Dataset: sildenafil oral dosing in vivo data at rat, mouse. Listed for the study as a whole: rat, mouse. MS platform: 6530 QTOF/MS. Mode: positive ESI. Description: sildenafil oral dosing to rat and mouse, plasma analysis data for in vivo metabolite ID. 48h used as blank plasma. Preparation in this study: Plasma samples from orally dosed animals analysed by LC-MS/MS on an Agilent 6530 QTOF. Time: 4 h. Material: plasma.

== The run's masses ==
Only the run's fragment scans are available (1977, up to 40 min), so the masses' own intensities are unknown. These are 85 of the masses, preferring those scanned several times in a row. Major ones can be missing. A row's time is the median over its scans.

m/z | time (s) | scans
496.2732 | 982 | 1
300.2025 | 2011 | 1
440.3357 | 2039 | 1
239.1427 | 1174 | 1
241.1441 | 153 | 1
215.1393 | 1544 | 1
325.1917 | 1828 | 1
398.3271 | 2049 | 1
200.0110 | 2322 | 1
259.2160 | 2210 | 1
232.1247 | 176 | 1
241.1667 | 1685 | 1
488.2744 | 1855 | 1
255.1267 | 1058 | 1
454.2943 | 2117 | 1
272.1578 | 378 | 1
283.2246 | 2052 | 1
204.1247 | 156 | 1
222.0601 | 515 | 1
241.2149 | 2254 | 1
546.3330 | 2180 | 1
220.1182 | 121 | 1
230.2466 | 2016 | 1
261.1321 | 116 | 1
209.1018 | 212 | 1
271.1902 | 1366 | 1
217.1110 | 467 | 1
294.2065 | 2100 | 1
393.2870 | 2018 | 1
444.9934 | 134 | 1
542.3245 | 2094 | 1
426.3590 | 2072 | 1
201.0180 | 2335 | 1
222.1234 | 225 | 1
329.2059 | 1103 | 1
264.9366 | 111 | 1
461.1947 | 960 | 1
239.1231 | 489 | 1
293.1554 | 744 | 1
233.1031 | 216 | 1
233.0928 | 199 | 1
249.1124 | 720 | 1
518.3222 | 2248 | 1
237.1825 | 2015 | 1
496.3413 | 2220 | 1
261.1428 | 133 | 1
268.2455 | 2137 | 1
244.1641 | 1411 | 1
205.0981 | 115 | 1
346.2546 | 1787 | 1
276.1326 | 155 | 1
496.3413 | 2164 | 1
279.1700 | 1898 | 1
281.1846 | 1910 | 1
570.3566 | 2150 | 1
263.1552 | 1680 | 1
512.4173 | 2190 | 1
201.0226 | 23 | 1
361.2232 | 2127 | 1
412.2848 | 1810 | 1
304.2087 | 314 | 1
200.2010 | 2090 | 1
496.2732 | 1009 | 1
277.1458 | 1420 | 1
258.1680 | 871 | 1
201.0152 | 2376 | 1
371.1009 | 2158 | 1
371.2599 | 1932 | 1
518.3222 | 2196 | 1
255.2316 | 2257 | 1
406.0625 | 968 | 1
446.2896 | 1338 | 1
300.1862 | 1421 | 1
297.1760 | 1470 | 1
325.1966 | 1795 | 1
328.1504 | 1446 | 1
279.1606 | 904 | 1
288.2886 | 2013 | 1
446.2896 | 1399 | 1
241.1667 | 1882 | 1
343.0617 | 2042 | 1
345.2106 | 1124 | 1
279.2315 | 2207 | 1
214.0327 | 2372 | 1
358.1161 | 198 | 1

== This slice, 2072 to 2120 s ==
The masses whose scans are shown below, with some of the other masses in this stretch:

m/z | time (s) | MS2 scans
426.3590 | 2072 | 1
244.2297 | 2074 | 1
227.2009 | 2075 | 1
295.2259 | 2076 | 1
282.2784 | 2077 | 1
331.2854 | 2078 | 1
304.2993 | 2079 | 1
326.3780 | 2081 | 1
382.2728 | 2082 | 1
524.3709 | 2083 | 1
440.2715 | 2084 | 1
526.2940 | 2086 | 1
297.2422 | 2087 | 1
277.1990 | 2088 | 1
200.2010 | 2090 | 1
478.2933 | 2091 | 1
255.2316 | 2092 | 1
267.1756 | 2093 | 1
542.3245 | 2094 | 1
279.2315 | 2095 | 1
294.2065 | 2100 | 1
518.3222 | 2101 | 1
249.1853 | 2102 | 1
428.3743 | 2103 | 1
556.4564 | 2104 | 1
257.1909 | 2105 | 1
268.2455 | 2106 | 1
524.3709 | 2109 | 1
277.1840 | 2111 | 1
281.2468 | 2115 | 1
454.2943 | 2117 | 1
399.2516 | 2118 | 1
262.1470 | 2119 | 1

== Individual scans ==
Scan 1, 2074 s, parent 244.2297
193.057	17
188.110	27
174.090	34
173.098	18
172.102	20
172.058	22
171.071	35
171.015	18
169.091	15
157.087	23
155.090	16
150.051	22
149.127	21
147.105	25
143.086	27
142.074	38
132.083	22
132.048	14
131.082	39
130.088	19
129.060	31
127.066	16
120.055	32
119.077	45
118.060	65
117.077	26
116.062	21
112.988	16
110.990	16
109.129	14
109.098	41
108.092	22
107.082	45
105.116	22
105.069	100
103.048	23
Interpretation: Unassigned.

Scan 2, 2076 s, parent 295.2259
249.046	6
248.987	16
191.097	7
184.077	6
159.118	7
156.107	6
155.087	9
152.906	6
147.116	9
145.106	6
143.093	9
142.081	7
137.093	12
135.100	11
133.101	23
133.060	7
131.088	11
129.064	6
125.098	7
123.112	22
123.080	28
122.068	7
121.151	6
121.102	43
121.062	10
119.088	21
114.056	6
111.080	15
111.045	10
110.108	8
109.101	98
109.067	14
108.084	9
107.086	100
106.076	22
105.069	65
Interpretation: C18H31O3+; most likely C18H30O3 as [M+H]+. No structure assigned.
Peak assignments:
  105.069 C8H9+
  107.086 C8H11+
  109.101 C8H13+
  111.045 C6H7O2+
  111.080 C7H11O+
  121.102 C9H13+
  133.101 C10H13+
  147.116 C11H15+
  155.087 C12H11+
  159.118 C12H15+

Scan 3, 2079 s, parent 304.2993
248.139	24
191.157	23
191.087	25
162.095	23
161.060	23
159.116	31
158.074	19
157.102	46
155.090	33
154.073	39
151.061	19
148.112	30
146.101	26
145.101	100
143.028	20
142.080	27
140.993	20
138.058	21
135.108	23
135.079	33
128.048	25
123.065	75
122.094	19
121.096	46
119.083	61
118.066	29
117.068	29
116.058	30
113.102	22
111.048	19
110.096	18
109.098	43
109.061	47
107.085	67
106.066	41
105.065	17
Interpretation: Ion formula probably C21H38N+. The call may need more than this one scan. Much of the strong signal is not assigned to this ion.

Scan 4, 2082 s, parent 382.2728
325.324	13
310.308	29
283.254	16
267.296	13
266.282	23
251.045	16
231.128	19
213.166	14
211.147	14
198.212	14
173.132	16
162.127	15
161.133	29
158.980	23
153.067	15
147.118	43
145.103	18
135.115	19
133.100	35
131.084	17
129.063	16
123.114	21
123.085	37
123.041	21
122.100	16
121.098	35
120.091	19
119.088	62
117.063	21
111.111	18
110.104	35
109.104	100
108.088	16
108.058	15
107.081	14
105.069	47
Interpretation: Low-mass fragments fit 162.127 C11H16N+, 161.133 C12H17+, 147.118 C11H15+, 107.081 C3H11N2O2+.

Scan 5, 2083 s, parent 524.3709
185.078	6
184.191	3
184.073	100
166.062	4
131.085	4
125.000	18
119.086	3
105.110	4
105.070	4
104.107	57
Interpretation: Lipid: LPC 18:0 (C26H54NO7P, [M+H]+).
Peak assignments:
  104.107 C5H14NO+
  125.000 C2H6O4P+
  166.062 C5H13NO3P+
  184.073 C5H15NO4P+

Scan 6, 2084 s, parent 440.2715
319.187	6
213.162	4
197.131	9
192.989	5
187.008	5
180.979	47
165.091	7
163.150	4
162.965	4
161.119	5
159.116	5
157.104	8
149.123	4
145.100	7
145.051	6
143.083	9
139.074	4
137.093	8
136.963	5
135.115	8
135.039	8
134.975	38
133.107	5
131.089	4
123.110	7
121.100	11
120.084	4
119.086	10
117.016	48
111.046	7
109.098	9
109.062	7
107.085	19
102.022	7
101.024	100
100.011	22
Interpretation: [M+NH4]+ of C20H38O7S; best candidate, uncertain: Docusate, CCCCC(CC)COC(=O)CC(C(=O)OCC(CC)CCCC)S(=O)(=O)O.
Peak assignments:
  101.024 C4H5O3+
  107.085 C8H11+
  119.086 C9H11+
  121.100 C9H13+
  131.089 C7H15S+
  134.975 C3H3O4S+
  157.104 C9H17S+
  159.116 C12H15+
  165.091 C10H13O2+
  180.979 C4H5O6S+
  197.131 C15H17+
Ranked candidates for C20H38O7S [M+NH4]+:
  Docusate, CCCCC(CC)COC(=O)CC(C(=O)OCC(CC)CCCC)S(=O)(=O)O (0.60)
  something else (0.40)

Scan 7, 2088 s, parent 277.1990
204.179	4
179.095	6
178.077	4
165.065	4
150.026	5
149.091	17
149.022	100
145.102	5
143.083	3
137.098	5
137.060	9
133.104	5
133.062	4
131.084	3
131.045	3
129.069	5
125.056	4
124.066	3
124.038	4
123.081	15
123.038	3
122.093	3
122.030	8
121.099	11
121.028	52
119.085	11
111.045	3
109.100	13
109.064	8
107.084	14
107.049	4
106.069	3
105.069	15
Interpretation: Low-mass fragments fit 145.102 C11H13+.

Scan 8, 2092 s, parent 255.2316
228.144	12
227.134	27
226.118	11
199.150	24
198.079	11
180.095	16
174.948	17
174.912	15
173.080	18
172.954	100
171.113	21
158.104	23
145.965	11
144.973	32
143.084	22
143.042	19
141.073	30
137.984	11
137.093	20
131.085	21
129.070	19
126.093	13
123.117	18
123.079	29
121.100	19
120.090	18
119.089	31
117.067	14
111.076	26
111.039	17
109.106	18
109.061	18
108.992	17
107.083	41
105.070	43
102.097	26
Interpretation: Ion formula probably C16H31O2+. The call may need more than this one scan. Much of the strong signal is not assigned to this ion.

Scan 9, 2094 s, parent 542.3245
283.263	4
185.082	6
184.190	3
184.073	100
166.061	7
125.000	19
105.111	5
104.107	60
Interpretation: lysophosphatidylcholine; LPC 20:5; C28H48NO7P; [M+H]+.
Peak assignments:
  104.107 C5H14NO+
  125.000 C2H6O4P+
  184.073 C5H15NO4P+
  185.082 C9H13O4+
  283.263 C18H35O2+

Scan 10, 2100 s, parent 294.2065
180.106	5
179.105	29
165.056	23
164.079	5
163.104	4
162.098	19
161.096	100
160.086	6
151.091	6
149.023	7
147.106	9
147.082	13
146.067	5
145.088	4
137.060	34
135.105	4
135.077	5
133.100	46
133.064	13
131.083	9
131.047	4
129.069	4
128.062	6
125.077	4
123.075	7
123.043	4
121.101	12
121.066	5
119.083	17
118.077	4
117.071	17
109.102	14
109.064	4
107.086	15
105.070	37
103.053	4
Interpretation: Composition C17H28NO3+; not identified further.
Peak assignments:
  103.053 C8H7+
  105.070 C8H9+
  107.086 C8H11+
  109.064 C7H9O+
  109.102 C8H13+
  117.071 C9H9+
  121.066 C8H9O+
  121.101 C9H13+
  129.069 C10H9+
  133.064 C9H9O+
  133.100 C10H13+
  137.060 C8H9O2+
  149.023 C8H5O3+
  161.096 C11H13O+
  165.056 C9H9O3+

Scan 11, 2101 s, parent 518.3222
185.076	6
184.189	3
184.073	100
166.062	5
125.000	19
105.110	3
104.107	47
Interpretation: Lipid: LPC 18:3 (C26H48NO7P, [M+H]+). The chain is known only by its carbons and double bonds.
Peak assignments:
  104.107 C5H14NO+
  125.000 C2H6O4P+
  166.062 C5H13NO3P+
  184.073 C5H15NO4P+

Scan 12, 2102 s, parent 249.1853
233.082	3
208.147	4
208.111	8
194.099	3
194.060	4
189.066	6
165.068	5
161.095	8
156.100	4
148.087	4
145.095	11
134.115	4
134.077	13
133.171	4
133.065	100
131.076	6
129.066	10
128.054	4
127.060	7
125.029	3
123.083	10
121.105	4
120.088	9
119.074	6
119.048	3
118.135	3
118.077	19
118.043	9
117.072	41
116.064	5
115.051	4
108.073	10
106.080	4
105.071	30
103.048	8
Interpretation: C16H25O2+; most likely C16H24O2 as [M+H]+. No structure assigned.
Peak assignments:
  133.065 C9H9O+
  161.095 C11H13O+ loss of C5H12O

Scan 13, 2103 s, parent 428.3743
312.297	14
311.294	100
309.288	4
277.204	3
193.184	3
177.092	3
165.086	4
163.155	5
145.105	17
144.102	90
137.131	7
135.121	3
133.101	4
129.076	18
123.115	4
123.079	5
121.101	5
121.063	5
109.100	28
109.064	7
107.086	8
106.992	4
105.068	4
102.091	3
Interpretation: Composition C25H50NO4+; not identified further.
Peak assignments:
  107.086 C8H11+
  109.064 C7H9O+
  109.100 C8H13+
  121.101 C9H13+
  133.101 C10H13+
  144.102 C7H14NO2+
  311.294 C20H39O2+

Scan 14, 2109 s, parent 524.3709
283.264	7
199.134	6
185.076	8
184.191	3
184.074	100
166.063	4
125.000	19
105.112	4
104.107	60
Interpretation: LPC 18:0, C26H54NO7P, [M+H]+; lysophosphatidylcholine by its class-specific fragments.
Peak assignments:
  104.107 C5H14NO+
  125.000 C2H6O4P+
  166.063 C5H13NO3P+
  184.074 C5H15NO4P+
  199.134 C11H19O3+
  283.264 C18H35O2+

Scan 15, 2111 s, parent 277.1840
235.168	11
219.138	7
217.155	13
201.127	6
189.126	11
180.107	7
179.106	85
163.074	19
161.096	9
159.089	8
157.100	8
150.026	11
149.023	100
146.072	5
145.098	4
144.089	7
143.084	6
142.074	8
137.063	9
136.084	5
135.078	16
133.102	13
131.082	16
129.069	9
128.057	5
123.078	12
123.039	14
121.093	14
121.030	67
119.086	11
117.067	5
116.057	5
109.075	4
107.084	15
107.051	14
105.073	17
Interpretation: No annotation.

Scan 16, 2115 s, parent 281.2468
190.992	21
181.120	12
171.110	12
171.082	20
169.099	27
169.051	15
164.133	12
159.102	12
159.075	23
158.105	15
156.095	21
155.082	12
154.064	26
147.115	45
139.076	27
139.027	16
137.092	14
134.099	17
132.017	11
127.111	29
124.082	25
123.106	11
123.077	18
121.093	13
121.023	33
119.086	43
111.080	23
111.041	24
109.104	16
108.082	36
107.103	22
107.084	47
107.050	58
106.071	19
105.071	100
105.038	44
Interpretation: Ion formula probably C18H33O2+. Much of the strong signal is not assigned to this ion.

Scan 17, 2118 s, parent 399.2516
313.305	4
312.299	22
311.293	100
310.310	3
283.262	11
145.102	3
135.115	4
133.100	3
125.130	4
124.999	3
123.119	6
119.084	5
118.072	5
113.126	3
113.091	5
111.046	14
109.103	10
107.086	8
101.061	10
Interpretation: Low-mass fragments fit 107.086 C8H11+, 101.061 C5H9O2+.

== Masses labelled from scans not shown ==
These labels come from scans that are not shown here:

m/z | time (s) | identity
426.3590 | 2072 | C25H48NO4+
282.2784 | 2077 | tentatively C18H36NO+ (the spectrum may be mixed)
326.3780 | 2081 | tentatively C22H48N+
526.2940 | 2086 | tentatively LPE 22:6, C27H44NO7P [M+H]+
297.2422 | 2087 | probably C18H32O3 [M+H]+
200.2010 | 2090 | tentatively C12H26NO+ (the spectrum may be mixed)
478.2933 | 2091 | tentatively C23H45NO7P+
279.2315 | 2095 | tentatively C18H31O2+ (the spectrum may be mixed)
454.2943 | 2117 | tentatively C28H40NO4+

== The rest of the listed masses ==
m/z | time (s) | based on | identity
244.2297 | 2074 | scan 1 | not assigned
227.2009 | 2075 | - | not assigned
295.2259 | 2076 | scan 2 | probably C18H30O3 [M+H]+
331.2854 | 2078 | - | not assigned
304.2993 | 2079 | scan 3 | tentatively C21H38N+ (the spectrum may be mixed)
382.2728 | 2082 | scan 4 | not assigned
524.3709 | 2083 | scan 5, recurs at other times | LPC 18:0, C26H54NO7P [M+H]+ (perhaps background, or a peak's tail)
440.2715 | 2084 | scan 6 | tentatively Docusate, C20H38O7S [M+NH4]+, usually a lab contaminant
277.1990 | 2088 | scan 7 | not assigned
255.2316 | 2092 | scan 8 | tentatively C16H31O2+ (the spectrum may be mixed)
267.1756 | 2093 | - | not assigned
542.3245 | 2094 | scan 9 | LPC 20:5, C28H48NO7P [M+H]+
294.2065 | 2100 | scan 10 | C17H28NO3+
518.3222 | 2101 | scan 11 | LPC 18:3, C26H48NO7P [M+H]+
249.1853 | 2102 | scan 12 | probably C16H24O2 [M+H]+
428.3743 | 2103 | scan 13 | C25H50NO4+
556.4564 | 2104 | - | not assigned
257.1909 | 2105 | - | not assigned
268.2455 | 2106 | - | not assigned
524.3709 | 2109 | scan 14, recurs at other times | LPC 18:0, C26H54NO7P [M+H]+ (perhaps background, or a peak's tail)
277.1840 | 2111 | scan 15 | not assigned
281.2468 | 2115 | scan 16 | tentatively C18H33O2+ (the spectrum may be mixed)
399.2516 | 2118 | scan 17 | not assigned
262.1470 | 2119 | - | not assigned